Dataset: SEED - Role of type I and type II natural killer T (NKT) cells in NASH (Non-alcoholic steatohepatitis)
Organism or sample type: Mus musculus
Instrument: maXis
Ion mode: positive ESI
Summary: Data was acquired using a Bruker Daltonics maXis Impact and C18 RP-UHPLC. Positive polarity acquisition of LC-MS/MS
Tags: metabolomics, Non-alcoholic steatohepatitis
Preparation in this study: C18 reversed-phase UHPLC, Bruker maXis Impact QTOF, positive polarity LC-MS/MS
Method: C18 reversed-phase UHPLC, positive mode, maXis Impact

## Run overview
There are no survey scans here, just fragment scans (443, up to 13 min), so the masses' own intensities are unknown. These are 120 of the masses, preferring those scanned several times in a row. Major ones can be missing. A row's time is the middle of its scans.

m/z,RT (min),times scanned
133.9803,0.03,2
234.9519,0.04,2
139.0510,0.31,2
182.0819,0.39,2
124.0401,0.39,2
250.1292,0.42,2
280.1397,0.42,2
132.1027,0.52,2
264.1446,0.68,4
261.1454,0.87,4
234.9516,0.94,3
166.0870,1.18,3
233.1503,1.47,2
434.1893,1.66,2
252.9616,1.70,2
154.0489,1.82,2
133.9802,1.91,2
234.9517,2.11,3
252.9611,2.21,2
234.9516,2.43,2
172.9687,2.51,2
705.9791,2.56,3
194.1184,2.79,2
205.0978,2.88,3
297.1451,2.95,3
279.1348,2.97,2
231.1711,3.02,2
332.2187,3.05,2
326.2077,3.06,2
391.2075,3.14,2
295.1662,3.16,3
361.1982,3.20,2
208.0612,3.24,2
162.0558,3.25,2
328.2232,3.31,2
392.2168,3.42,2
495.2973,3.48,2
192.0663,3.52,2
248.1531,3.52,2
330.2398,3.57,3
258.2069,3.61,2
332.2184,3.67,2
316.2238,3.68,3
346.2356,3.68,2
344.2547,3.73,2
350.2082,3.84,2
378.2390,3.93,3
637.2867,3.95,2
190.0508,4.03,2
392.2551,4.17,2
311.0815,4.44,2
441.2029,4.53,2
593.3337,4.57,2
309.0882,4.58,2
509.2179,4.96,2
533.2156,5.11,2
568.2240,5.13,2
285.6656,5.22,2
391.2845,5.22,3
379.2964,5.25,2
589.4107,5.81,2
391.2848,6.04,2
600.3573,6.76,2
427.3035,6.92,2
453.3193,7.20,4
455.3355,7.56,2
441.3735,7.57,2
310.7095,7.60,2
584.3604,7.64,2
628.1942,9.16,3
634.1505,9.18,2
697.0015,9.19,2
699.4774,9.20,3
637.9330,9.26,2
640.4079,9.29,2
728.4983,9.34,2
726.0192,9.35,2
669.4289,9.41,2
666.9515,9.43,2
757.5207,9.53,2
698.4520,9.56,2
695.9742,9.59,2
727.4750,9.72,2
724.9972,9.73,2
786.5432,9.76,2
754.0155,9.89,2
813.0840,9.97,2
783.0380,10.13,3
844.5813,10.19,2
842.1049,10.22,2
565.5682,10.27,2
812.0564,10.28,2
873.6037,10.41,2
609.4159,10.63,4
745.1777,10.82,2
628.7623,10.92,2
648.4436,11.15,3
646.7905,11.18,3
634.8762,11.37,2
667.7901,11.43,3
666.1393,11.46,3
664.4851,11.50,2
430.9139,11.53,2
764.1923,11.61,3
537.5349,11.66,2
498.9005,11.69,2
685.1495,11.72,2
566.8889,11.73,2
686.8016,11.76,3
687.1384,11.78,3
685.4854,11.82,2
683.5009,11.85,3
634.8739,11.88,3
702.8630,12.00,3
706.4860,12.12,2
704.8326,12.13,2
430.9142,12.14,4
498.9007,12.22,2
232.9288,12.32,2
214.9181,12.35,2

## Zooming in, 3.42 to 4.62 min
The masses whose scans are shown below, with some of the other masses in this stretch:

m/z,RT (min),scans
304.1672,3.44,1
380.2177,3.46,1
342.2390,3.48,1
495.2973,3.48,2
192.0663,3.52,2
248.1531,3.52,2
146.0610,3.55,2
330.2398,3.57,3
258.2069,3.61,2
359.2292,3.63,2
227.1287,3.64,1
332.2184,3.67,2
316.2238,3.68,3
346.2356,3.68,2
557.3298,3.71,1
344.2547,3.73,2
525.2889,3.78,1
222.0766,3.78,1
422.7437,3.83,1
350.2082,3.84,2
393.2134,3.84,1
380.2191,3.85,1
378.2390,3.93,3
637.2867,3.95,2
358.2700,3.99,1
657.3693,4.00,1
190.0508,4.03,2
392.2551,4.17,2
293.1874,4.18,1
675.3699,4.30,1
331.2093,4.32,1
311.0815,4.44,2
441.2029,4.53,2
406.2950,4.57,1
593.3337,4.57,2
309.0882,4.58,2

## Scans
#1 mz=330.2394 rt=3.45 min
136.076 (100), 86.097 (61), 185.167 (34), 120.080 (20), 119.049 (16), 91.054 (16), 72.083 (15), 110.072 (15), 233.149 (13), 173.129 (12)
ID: C16H32N3O4+; most likely C16H31N3O4 as [M+H]+. No structure assigned. (p = 0.96).
Assigned peaks: 86.097 = C5H12N+ | 91.054 = C7H7+ | 110.072 = C5H8N3+ | 119.049 = C8H7O+ | 120.080 = C8H10N+ | 136.076 = C8H10NO+ | 173.129 = C8H17N2O2+ (C8H15NO2 lost) | 185.167 = C10H21N2O+ (C6H11NO3 lost)

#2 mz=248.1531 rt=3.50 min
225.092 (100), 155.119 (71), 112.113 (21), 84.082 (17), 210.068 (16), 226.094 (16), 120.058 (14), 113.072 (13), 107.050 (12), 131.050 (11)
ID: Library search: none. No formula scored well. Fragments with one fitting formula: 113.072 C5H9N2O+, 112.113 C7H14N+, 84.082 C5H10N+.

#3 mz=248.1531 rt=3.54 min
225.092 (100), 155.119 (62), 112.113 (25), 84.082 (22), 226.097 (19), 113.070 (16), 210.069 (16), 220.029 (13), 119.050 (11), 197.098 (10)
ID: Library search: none. No formula scored well. Fragments with one fitting formula: 155.119 C8H15N2O+, 112.113 C7H14N+, 84.082 C5H10N+.

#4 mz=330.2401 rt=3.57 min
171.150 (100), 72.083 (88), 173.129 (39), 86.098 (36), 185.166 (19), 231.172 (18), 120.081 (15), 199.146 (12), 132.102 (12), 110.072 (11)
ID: C16H32N3O4+; most likely C16H31N3O4 as [M+H]+. No structure assigned. (p = 0.92).
Assigned peaks: 86.098 = C5H12N+ | 110.072 = C5H8N3+ | 120.081 = C8H10N+ | 132.102 = C6H14NO2+ (C10H18N2O2 lost) | 171.150 = C9H19N2O+ (C7H13NO3 lost) | 173.129 = C8H17N2O2+ (C8H15NO2 lost) | 185.166 = C10H21N2O+ (C6H11NO3 lost) | 199.146 = C10H19N2O2+ (C6H13NO2 lost) | 231.172 = C11H23N2O3+ (C5H9NO lost)
Structure candidates for C16H31N3O4 [M+H]+, most likely first: Val-Val-Leu, CC(C)CC(NC(=O)C(NC(=O)C(N)C(C)C)C(C)C)C(=O)O 29% | Val-Val-Ile, CCC(C)C(NC(=O)C(NC(=O)C(N)C(C)C)C(C)C)C(=O)O 18% | none of these 53%

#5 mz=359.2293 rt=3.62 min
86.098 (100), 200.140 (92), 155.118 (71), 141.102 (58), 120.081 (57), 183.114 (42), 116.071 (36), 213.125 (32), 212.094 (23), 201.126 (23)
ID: [M+H]+ of C16H30N4O5; a weak lead is Asn-Ile-Leu, CCC(C)C(NC(=O)C(N)CC(N)=O)C(=O)NC(CC(C)C)C(=O)O or something close to it. (p = 0.52). Class: Polypeptides.
Assigned peaks: 86.098 = C5H12N+ | 116.071 = C5H10NO2+ | 120.081 = C8H10N+ | 141.102 = C7H13N2O+ | 155.118 = C8H15N2O+ | 183.114 = C9H15N2O2+ (C7H16N2O3 lost) | 200.140 = C9H18N3O2+ (C7H13NO3 lost) | 201.126 = C9H17N2O3+ (C7H14N2O2 lost) | 212.094 = C10H14NO4+ (C6H17N3O lost) | 213.125 = C10H17N2O3+ (C6H14N2O2 lost)

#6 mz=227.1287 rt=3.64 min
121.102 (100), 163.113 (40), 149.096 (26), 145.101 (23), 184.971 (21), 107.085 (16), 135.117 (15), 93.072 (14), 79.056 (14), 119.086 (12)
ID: C12H19O4+; most likely C12H18O4 as [M+H]+. No structure assigned. (p = 0.90).
Assigned peaks: 79.056 = C6H7+ (C6H12O4 lost) | 119.086 = C9H11+ (C3H8O4 lost) | 121.102 = C9H13+ (C3H6O4 lost) | 135.117 = C10H15+ (C2H4O4 lost) | 149.096 = C10H13O+ (C2H6O3 lost) | 163.113 = C11H15O+ (CH2O2 + H2O lost)
Structure candidates for C12H18O4 [M+H]+, most likely first: 12-hydroxyjasmonic acid, O=C(O)CC1CCC(=O)C1CC=CCCO 16% | 5-[4-(5-oxooxolan-2-yl)butyl]oxolan-2-one, O=C1CCC(CCCCC2CCC(=O)O2)O1 10% | 3-(2-oxo-1-oxaspiro[4.5]decan-4-yl)propanoic acid, O=C(O)CCC1CC(=O)OC12CCCCC2 3% | none of these 71%

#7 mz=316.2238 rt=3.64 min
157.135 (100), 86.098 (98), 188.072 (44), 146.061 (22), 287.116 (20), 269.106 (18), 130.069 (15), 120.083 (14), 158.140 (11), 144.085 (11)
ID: Tentative composition C15H30N3O4+. A better scan would help confirm this. (p = 0.81).
Assigned peaks: 86.098 = C5H12N+ | 146.061 = C9H8NO+ | 157.135 = C8H17N2O+ (C7H13NO3 lost)

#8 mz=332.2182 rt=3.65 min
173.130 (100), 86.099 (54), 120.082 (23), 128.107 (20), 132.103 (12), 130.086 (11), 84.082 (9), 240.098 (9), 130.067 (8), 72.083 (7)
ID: Tentative composition C15H30N3O5+. (p = 0.68).
Assigned peaks: 84.082 = C5H10N+ | 120.082 = C8H10N+ | 128.107 = C7H14NO+ | 130.086 = C6H12NO2+ | 132.103 = C6H14NO2+ | 173.130 = C8H17N2O2+ (C7H13NO3 lost)
Structure candidates for C15H29N3O5 [M+H]+, most likely first: Ser-Leu-Leu, CC(C)CC(NC(=O)C(CC(C)C)NC(=O)C(N)CO)C(=O)O 15% | Ser-Ile-Ile, CCC(C)C(NC(=O)C(NC(=O)C(N)CO)C(C)CC)C(=O)O 4% | Thr-Val-Leu, CC(C)CC(NC(=O)C(NC(=O)C(N)C(C)O)C(C)C)C(=O)O 4% | Ser-Ile-Leu, CCC(C)C(NC(=O)C(N)CO)C(=O)NC(CC(C)C)C(=O)O 4% | Ser-Leu-Ile, CCC(C)C(NC(=O)C(CC(C)C)NC(=O)C(N)CO)C(=O)O 3% | none of these 70%

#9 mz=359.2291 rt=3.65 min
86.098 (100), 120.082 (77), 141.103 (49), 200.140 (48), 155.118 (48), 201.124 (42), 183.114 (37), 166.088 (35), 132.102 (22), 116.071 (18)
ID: Ion formula C16H31N4O5+; adduct and structure open. (p = 0.98). Class: Polypeptides.
Assigned peaks: 116.071 = C5H10NO2+ | 120.082 = C8H10N+ | 132.102 = C6H14NO2+ | 141.103 = C7H13N2O+ | 155.118 = C8H15N2O+ | 166.088 = C9H12NO2+ (C7H19N3O3 lost) | 183.114 = C9H15N2O2+ (C7H16N2O3 lost) | 200.140 = C9H18N3O2+ (C7H13NO3 lost) | 201.124 = C9H17N2O3+ (C7H14N2O2 lost)

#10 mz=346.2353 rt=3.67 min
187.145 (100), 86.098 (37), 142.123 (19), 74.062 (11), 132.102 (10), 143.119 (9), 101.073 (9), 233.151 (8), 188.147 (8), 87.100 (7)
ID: C16H32N3O5+; most likely C16H31N3O5 as [M+H]+. No structure assigned. (p = 0.96). Class: Polypeptides.
Assigned peaks: 86.098 = C5H12N+ | 101.073 = C4H9N2O+ | 132.102 = C6H14NO2+ | 142.123 = C8H16NO+ | 143.119 = C7H15N2O+ | 187.145 = C9H19N2O2+ (C7H13NO3 lost) | 233.151 = C10H21N2O4+ (C6H11NO lost)
Structure candidates for C16H31N3O5 [M+H]+, most likely first: Thr-Ile-Leu, CCC(C)C(NC(=O)C(N)C(C)O)C(=O)NC(CC(C)C)C(=O)O 10% | Thr-Ile-Ile, CCC(C)C(NC(=O)C(NC(=O)C(N)C(C)O)C(C)CC)C(=O)O 8% | Thr-Leu-Ile, CCC(C)C(NC(=O)C(CC(C)C)NC(=O)C(N)C(C)O)C(=O)O 5% | Thr-Leu-Leu, CC(C)CC(NC(=O)C(CC(C)C)NC(=O)C(N)C(C)O)C(=O)O 4% | none of these 73%

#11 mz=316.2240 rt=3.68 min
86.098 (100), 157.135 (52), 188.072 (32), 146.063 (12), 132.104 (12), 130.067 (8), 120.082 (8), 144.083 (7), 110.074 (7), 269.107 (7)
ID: Tentative composition C15H30N3O4+. (p = 0.82).
Assigned peaks: 86.098 = C5H12N+ | 120.082 = C8H10N+ | 130.067 = C9H8N+ | 144.083 = C10H10N+ | 157.135 = C8H17N2O+ (C7H13NO3 lost)

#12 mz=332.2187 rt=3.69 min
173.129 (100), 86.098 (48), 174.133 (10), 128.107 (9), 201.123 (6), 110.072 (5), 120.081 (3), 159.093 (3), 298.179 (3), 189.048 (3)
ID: C15H30N3O5+; most likely C15H29N3O5 as [M+H]+. No structure assigned. (p = 0.96). Class: Carboxylic acids and derivatives.
Assigned peaks: 86.098 = C5H12N+ | 110.072 = C5H8N3+ | 128.107 = C7H14NO+ | 173.129 = C8H17N2O2+ (C7H13NO3 lost)
Structure candidates for C15H29N3O5 [M+H]+, most likely first: Ser-Ile-Ile, CCC(C)C(NC(=O)C(NC(=O)C(N)CO)C(C)CC)C(=O)O 16% | Ser-Ile-Leu, CCC(C)C(NC(=O)C(N)CO)C(=O)NC(CC(C)C)C(=O)O 10% | Ser-Leu-Leu, CC(C)CC(NC(=O)C(CC(C)C)NC(=O)C(N)CO)C(=O)O 4% | Ser-Leu-Ile, CCC(C)C(NC(=O)C(CC(C)C)NC(=O)C(N)CO)C(=O)O 4% | none of these 66%

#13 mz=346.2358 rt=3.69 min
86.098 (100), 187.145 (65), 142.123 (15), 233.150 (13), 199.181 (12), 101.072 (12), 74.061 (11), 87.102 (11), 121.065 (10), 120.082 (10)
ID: C16H32N3O5+; most likely C16H31N3O5 as [M+H]+. No structure assigned. (p = 0.94). Class: Polypeptides.
Assigned peaks: 74.061 = C3H8NO+ | 86.098 = C5H12N+ | 101.072 = C4H9N2O+ | 120.082 = C8H10N+ | 121.065 = C8H9O+ | 142.123 = C8H16NO+ | 187.145 = C9H19N2O2+ (C7H13NO3 lost) | 199.181 = C11H23N2O+ (C5H9NO4 lost) | 233.150 = C10H21N2O4+ (C6H11NO lost)
Structure candidates for C16H31N3O5 [M+H]+, most likely first: Thr-Ile-Ile, CCC(C)C(NC(=O)C(NC(=O)C(N)C(C)O)C(C)CC)C(=O)O 13% | Thr-Ile-Leu, CCC(C)C(NC(=O)C(N)C(C)O)C(=O)NC(CC(C)C)C(=O)O 7% | Thr-Leu-Ile, CCC(C)C(NC(=O)C(CC(C)C)NC(=O)C(N)C(C)O)C(=O)O 5% | none of these 75%

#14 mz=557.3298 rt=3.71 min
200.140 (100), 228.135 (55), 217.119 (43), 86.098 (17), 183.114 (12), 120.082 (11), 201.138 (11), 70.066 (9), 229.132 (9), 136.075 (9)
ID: C25H45N6O8+; most likely C25H44N6O8 as [M+H]+. No structure assigned. (p = 0.87).
Assigned peaks: 70.066 = C4H8N+ | 86.098 = C5H12N+ | 120.082 = C8H10N+ | 183.114 = C9H15N2O2+ | 200.140 = C9H18N3O2+ | 217.119 = C9H17N2O4+ | 228.135 = C10H18N3O3+

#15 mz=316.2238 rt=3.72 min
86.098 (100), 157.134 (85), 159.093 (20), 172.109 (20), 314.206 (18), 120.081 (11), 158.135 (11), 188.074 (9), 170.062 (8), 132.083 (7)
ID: Tentative composition C15H30N3O4+. (p = 0.82).
Assigned peaks: 86.098 = C5H12N+ | 120.081 = C8H10N+ | 132.083 = C9H10N+ | 157.134 = C8H17N2O+ (C7H13NO3 lost) | 159.093 = C10H11N2+ | 170.062 = C11H8NO+ | 172.109 = C7H14N3O2+ (C8H16O2 lost)

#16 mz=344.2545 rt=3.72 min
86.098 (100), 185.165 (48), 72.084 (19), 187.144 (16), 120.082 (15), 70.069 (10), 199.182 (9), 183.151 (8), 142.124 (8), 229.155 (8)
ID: Ion formula C17H34N3O4+; adduct and structure open. Much of the strong signal is not assigned to this ion.

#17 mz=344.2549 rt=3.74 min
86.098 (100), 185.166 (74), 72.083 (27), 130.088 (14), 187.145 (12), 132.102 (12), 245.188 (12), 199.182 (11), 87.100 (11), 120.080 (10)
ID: C17H34N3O4+; most likely C17H33N3O4 as [M+H]+. No structure assigned. (p = 0.94). Class: Polypeptides.
Assigned peaks: 86.098 = C5H12N+ | 130.088 = C6H12NO2+ | 132.102 = C6H14NO2+ | 185.166 = C10H21N2O+ (C7H13NO3 lost) | 187.145 = C9H19N2O2+ (C8H15NO2 lost) | 199.182 = C11H23N2O+ (C6H11NO3 lost) | 245.188 = C12H25N2O3+ (C5H9NO lost)
Structure candidates for C17H33N3O4 [M+H]+, most likely first: Val-Ile-Ile, CCC(C)C(NC(=O)C(NC(=O)C(N)C(C)C)C(C)CC)C(=O)O 6% | Val-Ile-Leu, CCC(C)C(NC(=O)C(N)C(C)C)C(=O)NC(CC(C)C)C(=O)O 4% | Val-Leu-Ile, CCC(C)C(NC(=O)C(CC(C)C)NC(=O)C(N)C(C)C)C(=O)O 3% | none of these 87%

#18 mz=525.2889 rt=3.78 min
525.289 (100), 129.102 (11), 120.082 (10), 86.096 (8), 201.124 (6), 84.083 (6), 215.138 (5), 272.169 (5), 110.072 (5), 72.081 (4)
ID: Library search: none. No formula scored well. Fragments with one fitting formula: 120.082 C8H10N+, 86.096 C5H12N+, 72.081 C4H10N+.

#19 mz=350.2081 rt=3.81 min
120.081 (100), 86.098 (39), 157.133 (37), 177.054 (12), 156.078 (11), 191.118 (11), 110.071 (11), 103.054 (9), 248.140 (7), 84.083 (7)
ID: [M+H]+ of C18H27N3O4; a weak lead is Ala-Leu-Phe, CC(C)CC(NC(=O)C(C)N)C(=O)NC(Cc1ccccc1)C(=O)O or something close to it. (p = 0.52).
Assigned peaks: 86.098 = C5H12N+ | 103.054 = C8H7+ | 110.071 = C5H8N3+ | 120.081 = C8H10N+ | 156.078 = C6H10N3O2+ (C12H18O2 lost) | 177.054 = C8H7N3O2+• | 191.118 = C11H15N2O+ (C7H13NO3 lost) | 248.140 = C13H18N3O2+ (C5H10O2 lost)
Structure candidates for C18H27N3O4 [M+H]+, most likely first: Ala-Leu-Phe, CC(C)CC(NC(=O)C(C)N)C(=O)NC(Cc1ccccc1)C(=O)O 40% | Ala-Ile-Phe, CCC(C)C(NC(=O)C(C)N)C(=O)NC(Cc1ccccc1)C(=O)O 4% | Ala-Phe-Leu, CC(C)CC(NC(=O)C(Cc1ccccc1)NC(=O)C(C)N)C(=O)O 3% | none of these 53%

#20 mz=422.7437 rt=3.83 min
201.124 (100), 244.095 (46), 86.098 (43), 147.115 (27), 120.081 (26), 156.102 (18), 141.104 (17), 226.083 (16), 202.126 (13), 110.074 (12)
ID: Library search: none. No formula scored well. Fragments with one fitting formula: 141.104 C7H13N2O+, 120.081 C8H10N+.

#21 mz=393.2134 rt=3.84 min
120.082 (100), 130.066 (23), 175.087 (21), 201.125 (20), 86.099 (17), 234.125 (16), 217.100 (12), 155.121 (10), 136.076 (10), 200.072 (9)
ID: C19H29N4O5+; most likely C19H28N4O5 as [M+H]+. No structure assigned. (p = 0.96). Class: Polypeptides.
Assigned peaks: 120.082 = C8H10N+ | 130.066 = C9H8N+ | 136.076 = C8H10NO+ | 175.087 = C10H11N2O+ | 200.072 = C12H10NO2+ (C7H19N3O3 lost) | 201.125 = C9H17N2O3+ (C10H12N2O2 lost) | 217.100 = C12H13N2O2+ (C7H16N2O3 lost) | 234.125 = C12H16N3O2+ (C7H13NO3 lost)

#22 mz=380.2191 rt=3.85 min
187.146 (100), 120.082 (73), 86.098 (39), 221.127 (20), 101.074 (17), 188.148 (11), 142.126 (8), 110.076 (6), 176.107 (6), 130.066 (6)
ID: [M+H]+ of C19H29N3O5; a weak lead is Thr-Leu-Phe, CC(C)CC(NC(=O)C(N)C(C)O)C(=O)NC(Cc1ccccc1)C(=O)O or something close to it. (p = 0.52). Class: Polypeptides.
Assigned peaks: 86.098 = C5H12N+ | 120.082 = C8H10N+ | 130.066 = C9H8N+ | 176.107 = C11H14NO+ | 187.146 = C9H19N2O2+ (C10H11NO3 lost)
Structure candidates for C19H29N3O5 [M+H]+, most likely first: Thr-Leu-Phe, CC(C)CC(NC(=O)C(N)C(C)O)C(=O)NC(Cc1ccccc1)C(=O)O 9% | Thr-Phe-Leu, CC(C)CC(NC(=O)C(Cc1ccccc1)NC(=O)C(N)C(C)O)C(=O)O 6% | Thr-Phe-Ile, CCC(C)C(NC(=O)C(Cc1ccccc1)NC(=O)C(N)C(C)O)C(=O)O 4% | Thr-Ile-Phe, CCC(C)C(NC(=O)C(N)C(C)O)C(=O)NC(Cc1ccccc1)C(=O)O 4% | none of these 77%

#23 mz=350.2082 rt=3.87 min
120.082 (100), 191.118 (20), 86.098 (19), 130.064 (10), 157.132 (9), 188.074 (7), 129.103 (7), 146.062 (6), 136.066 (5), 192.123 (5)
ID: [M+H]+ of C18H27N3O4; a weak lead is Ala-Phe-Ile, CCC(C)C(NC(=O)C(Cc1ccccc1)NC(=O)C(C)N)C(=O)O or something close to it. (p = 0.51).
Assigned peaks: 86.098 = C5H12N+ | 120.082 = C8H10N+ | 129.103 = C6H13N2O+ | 191.118 = C11H15N2O+ (C7H13NO3 lost)

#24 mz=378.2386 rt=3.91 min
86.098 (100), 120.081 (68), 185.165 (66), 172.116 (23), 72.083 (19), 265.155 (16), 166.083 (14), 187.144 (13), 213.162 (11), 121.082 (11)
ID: C20H32N3O4+; most likely C20H31N3O4 as [M+H]+. No structure assigned. (p = 0.95). Class: Polypeptides.
Assigned peaks: 86.098 = C5H12N+ | 120.081 = C8H10N+ | 166.083 = C4H12N3O4+ | 185.165 = C10H21N2O+ (C10H11NO3 lost) | 213.162 = C11H21N2O2+ (C9H11NO2 lost) | 265.155 = C14H21N2O3+ (C6H11NO lost)
Structure candidates for C20H31N3O4 [M+H]+, most likely first: Val-Leu-Phe, CC(C)CC(NC(=O)C(N)C(C)C)C(=O)NC(Cc1ccccc1)C(=O)O 19% | Val-Ile-Phe, CCC(C)C(NC(=O)C(N)C(C)C)C(=O)NC(Cc1ccccc1)C(=O)O 8% | none of these 73%

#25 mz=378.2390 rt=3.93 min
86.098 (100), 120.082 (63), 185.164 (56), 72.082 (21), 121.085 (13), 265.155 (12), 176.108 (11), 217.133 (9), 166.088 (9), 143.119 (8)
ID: C20H32N3O4+; most likely C20H31N3O4 as [M+H]+. No structure assigned. (p = 0.96). Class: Polypeptides.
Assigned peaks: 72.082 = C4H10N+ | 86.098 = C5H12N+ | 120.082 = C8H10N+ | 143.119 = C7H15N2O+ | 166.088 = C9H12NO2+ | 176.108 = C11H14NO+ | 265.155 = C14H21N2O3+ (C6H11NO lost)
Structure candidates for C20H31N3O4 [M+H]+, most likely first: Val-Leu-Phe, CC(C)CC(NC(=O)C(N)C(C)C)C(=O)NC(Cc1ccccc1)C(=O)O 19% | Val-Ile-Phe, CCC(C)C(NC(=O)C(N)C(C)C)C(=O)NC(Cc1ccccc1)C(=O)O 8% | none of these 73%

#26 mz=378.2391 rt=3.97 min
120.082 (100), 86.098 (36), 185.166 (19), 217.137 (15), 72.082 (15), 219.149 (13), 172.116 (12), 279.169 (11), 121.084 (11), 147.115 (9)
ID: C20H32N3O4+; most likely C20H31N3O4 as [M+H]+. No structure assigned. (p = 0.91). Class: Polypeptides.
Assigned peaks: 72.082 = C4H10N+ | 86.098 = C5H12N+ | 120.082 = C8H10N+ | 185.166 = C10H21N2O+ (C10H11NO3 lost) | 219.149 = C13H19N2O+ (C7H13NO3 lost)
Structure candidates for C20H31N3O4 [M+H]+, most likely first: Val-Leu-Phe, CC(C)CC(NC(=O)C(N)C(C)C)C(=O)NC(Cc1ccccc1)C(=O)O 19% | Val-Ile-Phe, CCC(C)C(NC(=O)C(N)C(C)C)C(=O)NC(Cc1ccccc1)C(=O)O 8% | none of these 73%

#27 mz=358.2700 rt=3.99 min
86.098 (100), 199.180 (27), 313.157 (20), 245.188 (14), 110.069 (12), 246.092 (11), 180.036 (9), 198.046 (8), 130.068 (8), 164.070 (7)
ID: C18H36N3O4+; most likely C18H35N3O4 as [M+H]+. No structure assigned. (p = 0.95).
Assigned peaks: 86.098 = C5H12N+ | 199.180 = C11H23N2O+ (C7H13NO3 lost) | 245.188 = C12H25N2O3+ (C6H11NO lost)

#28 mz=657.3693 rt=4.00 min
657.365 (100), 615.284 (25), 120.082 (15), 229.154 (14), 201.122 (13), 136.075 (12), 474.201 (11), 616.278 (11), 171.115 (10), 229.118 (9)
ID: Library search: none. No formula scored well. Fragments with one fitting formula: 120.082 C8H10N+.

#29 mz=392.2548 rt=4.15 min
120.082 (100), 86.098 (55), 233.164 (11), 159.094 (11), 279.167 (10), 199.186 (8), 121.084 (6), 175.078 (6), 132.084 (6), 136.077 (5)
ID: [M+H]+ of C21H33N3O4; a weak lead is Phe-Leu-Ile, CCC(C)C(NC(=O)C(CC(C)C)NC(=O)C(N)Cc1ccccc1)C(=O)O or something close to it. (p = 0.52).
Assigned peaks: 86.098 = C5H12N+ | 120.082 = C8H10N+ | 136.077 = C8H10NO+

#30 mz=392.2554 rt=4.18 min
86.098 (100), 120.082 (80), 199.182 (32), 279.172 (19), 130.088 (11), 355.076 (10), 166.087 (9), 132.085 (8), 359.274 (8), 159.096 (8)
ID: Ion formula C21H34N3O4+; adduct and structure open. (p = 1.00).
Assigned peaks: 120.082 = C8H10N+ | 130.088 = C6H12NO2+ | 166.087 = C9H12NO2+ | 199.182 = C11H23N2O+ (C10H11NO3 lost) | 279.172 = C15H23N2O3+ (C6H11NO lost)

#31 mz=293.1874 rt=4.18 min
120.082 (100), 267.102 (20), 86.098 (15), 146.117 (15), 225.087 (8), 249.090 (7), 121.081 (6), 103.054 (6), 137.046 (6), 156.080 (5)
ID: C16H25N2O3+; most likely C16H24N2O3 as [M+H]+. No structure assigned. (p = 0.99).
Assigned peaks: 86.098 = C5H12N+ | 103.054 = C8H7+ (C8H18N2O3 lost) | 120.082 = C8H10N+ (C8H15NO3 lost) | 146.117 = C7H16NO2+ (C9H9NO lost)
Structure candidates for C16H24N2O3 [M+H]+, most likely first: COC(=O)C(CC(C)C)NC(=O)C(N)Cc1ccccc1 11% | COC(=O)C(Cc1ccccc1)NC(=O)C(N)CC(C)C 5% | none of these 84%

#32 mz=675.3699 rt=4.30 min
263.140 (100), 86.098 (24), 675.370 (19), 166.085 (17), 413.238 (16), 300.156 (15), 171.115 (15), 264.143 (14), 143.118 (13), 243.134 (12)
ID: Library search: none. No formula scored well.

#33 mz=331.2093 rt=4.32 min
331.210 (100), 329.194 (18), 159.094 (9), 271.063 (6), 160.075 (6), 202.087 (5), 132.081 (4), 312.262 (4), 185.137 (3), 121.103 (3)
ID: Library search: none. No formula scored well. Fragments with one fitting formula: 132.081 C9H10N+, 121.103 C9H13+.

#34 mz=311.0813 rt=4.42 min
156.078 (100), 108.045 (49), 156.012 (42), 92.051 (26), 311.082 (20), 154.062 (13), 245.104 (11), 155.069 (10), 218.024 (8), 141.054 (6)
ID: Likely Sulfadimethoxine, COc1cc(NS(=O)(=O)c2ccc(N)cc2)nc(OC)n1 (C12H14N4O4S, [M+H]+). (p = 0.79).
Assigned peaks: 92.051 = C6H6N+ (piece *c1ccc(N)cc1) | 108.045 = C6H6NO+ | 154.062 = C6H8N3O2+ (piece *Nc1cc(OC)nc(OC)n1) | 156.012 = C6H6NO2S+ (piece *S(=O)(=O)c1ccc(N)cc1) | 156.078 = C6H10N3O2+ (piece *Nc1cc(OC)nc(OC)n1) | 218.024 = C6H8N3O4S+ (piece *S(=O)(=O)Nc1cc(OC)nc(OC)n1) | 245.104 = C12H13N4O2+ (H2O2S lost) | 311.082 = C12H15N4O4S+ (precursor)
Structure candidates for C12H14N4O4S [M+H]+, most likely first: Sulfadimethoxine, COc1cc(NS(=O)(=O)c2ccc(N)cc2)nc(OC)n1 79% | sulphamoprine, COc1cc(OC)nc(NS(=O)(=O)c2ccc(N)cc2)n1 9% | Sulfadoxine, COc1ncnc(NS(=O)(=O)c2ccc(N)cc2)c1OC 5% | none of these 7%

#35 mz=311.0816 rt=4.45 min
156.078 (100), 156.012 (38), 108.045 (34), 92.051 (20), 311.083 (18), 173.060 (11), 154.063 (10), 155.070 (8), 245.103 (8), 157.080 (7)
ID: Likely Sulfadimethoxine, COc1cc(NS(=O)(=O)c2ccc(N)cc2)nc(OC)n1 (C12H14N4O4S, [M+H]+). (p = 0.78). Class: Benzene and substituted derivatives.
Assigned peaks: 92.051 = C6H6N+ (piece *c1ccc(N)cc1) | 108.045 = C6H6NO+ | 154.063 = C6H8N3O2+ (piece *Nc1cc(OC)nc(OC)n1) | 156.012 = C6H6NO2S+ (piece *S(=O)(=O)c1ccc(N)cc1) | 156.078 = C6H10N3O2+ (piece *Nc1cc(OC)nc(OC)n1) | 245.103 = C12H13N4O2+ (H2O2S lost) | 311.083 = C12H15N4O4S+ (precursor)
Structure candidates for C12H14N4O4S [M+H]+, most likely first: Sulfadimethoxine, COc1cc(NS(=O)(=O)c2ccc(N)cc2)nc(OC)n1 78% | sulphamoprine, COc1cc(OC)nc(NS(=O)(=O)c2ccc(N)cc2)n1 9% | Sulfadoxine, COc1ncnc(NS(=O)(=O)c2ccc(N)cc2)c1OC 5% | none of these 8%

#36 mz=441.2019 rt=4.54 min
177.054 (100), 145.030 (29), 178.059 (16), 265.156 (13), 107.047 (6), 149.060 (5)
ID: [M+H]+ of C24H28N2O6: Diferuloyl putrescine, COc1cc(C=CC(=O)NCCCCNC(=O)C=Cc2ccc(O)c(OC)c2)ccc1O.

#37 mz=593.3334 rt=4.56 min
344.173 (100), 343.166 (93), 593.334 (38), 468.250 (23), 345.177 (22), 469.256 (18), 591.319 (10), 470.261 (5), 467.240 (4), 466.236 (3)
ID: C33H45N4O6+; most likely C33H44N4O6 as [M+H]+. No structure assigned. (p = 0.88). Class: Tetrapyrroles and derivatives.
Assigned peaks: 343.166 = C19H23N2O4+ | 468.250 = C26H34N3O5+ (C7H11NO lost) | 593.334 = C33H45N4O6+ (precursor)
Structure candidates for C33H44N4O6 [M+H]+, most likely first: CCC1=C(C)C(=O)NC1CC1=NC(=Cc2[nH]c(CC3NC(=O)C(CC)C3C)c(C)c2CCC(=O)O)C(CCC(=O)O)=C1C (in silico) 12% | CCC=C(C)C(Cc1[nH]c(C=C2N=C(CC3NC(=O)C(C)=C3CC)C(C)=C2CCC(=O)O)c(CCC(=O)O)c1C)NC=O 4% | none of these 84%

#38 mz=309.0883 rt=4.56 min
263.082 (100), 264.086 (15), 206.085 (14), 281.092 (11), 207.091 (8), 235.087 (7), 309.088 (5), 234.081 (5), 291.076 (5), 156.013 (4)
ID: Likely Flazin, O=C(O)c1cc2c([nH]c3ccccc32)c(-c2ccc(CO)o2)n1 (C17H12N2O4, [M+H]+). (p = 0.81).
Assigned peaks: 206.085 = C14H10N2+• | 235.087 = C15H11N2O+ (C2H2O3 lost) | 263.082 = C16H11N2O2+ (CH2O2 lost) | 291.076 = C17H11N2O3+ (H2O lost) | 309.088 = C17H13N2O4+ (precursor)
Structure candidates for C17H12N2O4 [M+H]+, most likely first: Flazin, O=C(O)c1cc2c([nH]c3ccccc32)c(-c2ccc(CO)o2)n1 81% | none of these 19%

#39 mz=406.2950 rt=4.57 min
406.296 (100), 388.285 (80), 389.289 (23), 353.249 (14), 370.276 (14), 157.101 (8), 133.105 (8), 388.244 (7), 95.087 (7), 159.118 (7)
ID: Ion formula C24H40NO4+; adduct and structure open. A better scan would help confirm this. (p = 0.93).
Assigned peaks: 95.087 = C7H11+ | 159.118 = C12H15+ | 353.249 = C24H33O2+ (2 H2O + NH3 lost) | 370.276 = C24H36NO2+ (2 H2O lost) | 388.285 = C24H38NO3+ (H2O lost) | 406.296 = C24H40NO4+ (precursor)
Structure candidates for C24H39NO4 [M+H]+, most likely first: CC(CCC(=O)O)C1CCC2C3C(O)CC4CC(N)CCC4(C)C3CC(=O)C12C 8% | CC(CCC(N)=O)C1CCC2C3C(O)CC4CC(O)C=CC4(C)C3CC(O)C12C 4% | none of these 88%

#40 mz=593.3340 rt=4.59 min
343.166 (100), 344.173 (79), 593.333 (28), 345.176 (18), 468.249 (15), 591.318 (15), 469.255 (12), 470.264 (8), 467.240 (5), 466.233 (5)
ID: C33H45N4O6+; most likely C33H44N4O6 as [M+H]+. No structure assigned. (p = 0.88). Class: Tetrapyrroles and derivatives.
Assigned peaks: 343.166 = C19H23N2O4+ | 344.173 = C14H24N4O6+• | 468.249 = C26H34N3O5+ (C7H11NO lost) | 593.333 = C33H45N4O6+ (precursor)
Structure candidates for C33H44N4O6 [M+H]+, most likely first: CCC1=C(C)C(=O)NC1CC1=NC(=Cc2[nH]c(CC3NC(=O)C(CC)C3C)c(C)c2CCC(=O)O)C(CCC(=O)O)=C1C (in silico) 12% | CCC=C(C)C(Cc1[nH]c(C=C2N=C(CC3NC(=O)C(C)=C3CC)C(C)=C2CCC(=O)O)c(CCC(=O)O)c1C)NC=O 4% | none of these 84%

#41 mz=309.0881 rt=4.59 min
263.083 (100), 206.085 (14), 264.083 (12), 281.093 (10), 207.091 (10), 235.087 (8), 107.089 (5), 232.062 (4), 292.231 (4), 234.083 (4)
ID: Likely Flazin, O=C(O)c1cc2c([nH]c3ccccc32)c(-c2ccc(CO)o2)n1 (C17H12N2O4, [M+H]+). (p = 0.80). Class: Harmala alkaloids.
Assigned peaks: 206.085 = C14H10N2+• | 235.087 = C15H11N2O+ (C2H2O3 lost) | 263.083 = C16H11N2O2+ (CH2O2 lost) | 281.093 = C16H13N2O3+ (CO lost)
Structure candidates for C17H12N2O4 [M+H]+, most likely first: Flazin, O=C(O)c1cc2c([nH]c3ccccc32)c(-c2ccc(CO)o2)n1 80% | none of these 20%

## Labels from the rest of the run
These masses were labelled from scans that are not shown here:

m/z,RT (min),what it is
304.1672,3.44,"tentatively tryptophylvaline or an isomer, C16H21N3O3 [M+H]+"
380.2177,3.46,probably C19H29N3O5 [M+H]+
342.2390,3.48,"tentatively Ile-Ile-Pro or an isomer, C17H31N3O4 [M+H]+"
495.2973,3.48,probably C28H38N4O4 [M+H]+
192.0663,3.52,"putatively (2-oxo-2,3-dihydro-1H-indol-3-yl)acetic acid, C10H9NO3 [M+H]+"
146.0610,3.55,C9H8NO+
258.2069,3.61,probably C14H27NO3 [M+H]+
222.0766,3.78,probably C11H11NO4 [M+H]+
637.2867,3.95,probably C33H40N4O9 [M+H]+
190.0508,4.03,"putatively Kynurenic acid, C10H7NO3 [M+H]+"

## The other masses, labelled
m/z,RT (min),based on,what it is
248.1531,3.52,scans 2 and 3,no label
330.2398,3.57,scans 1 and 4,probably C16H31N3O4 [M+H]+
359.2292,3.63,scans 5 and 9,"tentatively Asn-Ile-Leu or an isomer, C16H30N4O5 [M+H]+"
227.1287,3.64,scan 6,probably C12H18O4 [M+H]+
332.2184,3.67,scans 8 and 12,probably C15H29N3O5 [M+H]+
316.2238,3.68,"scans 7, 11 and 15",tentatively C15H30N3O4+
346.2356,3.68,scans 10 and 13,probably C16H31N3O5 [M+H]+
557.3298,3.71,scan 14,probably C25H44N6O8 [M+H]+
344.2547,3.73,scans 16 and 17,probably C17H33N3O4 [M+H]+
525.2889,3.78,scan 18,no label
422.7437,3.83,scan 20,no label
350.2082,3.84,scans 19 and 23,"tentatively Ala-Leu-Phe or an isomer, C18H27N3O4 [M+H]+"
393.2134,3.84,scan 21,probably C19H28N4O5 [M+H]+
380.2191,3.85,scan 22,"tentatively Thr-Leu-Phe or an isomer, C19H29N3O5 [M+H]+"
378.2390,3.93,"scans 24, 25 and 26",probably C20H31N3O4 [M+H]+
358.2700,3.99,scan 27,probably C18H35N3O4 [M+H]+
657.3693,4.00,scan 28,no label
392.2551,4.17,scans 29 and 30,"tentatively Phe-Leu-Ile or an isomer, C21H33N3O4 [M+H]+"
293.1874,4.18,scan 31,probably C16H24N2O3 [M+H]+
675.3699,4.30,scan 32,no label
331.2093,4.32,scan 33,no label
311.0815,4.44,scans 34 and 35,"likely Sulfadimethoxine, C12H14N4O4S [M+H]+, often an added standard"
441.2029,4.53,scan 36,"likely Diferuloyl putrescine, C24H28N2O6 [M+H]+"
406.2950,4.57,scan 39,probably C24H40NO4+
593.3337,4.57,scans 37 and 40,probably C33H44N4O6 [M+H]+
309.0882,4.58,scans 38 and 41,"likely Flazin, C17H12N2O4 [M+H]+"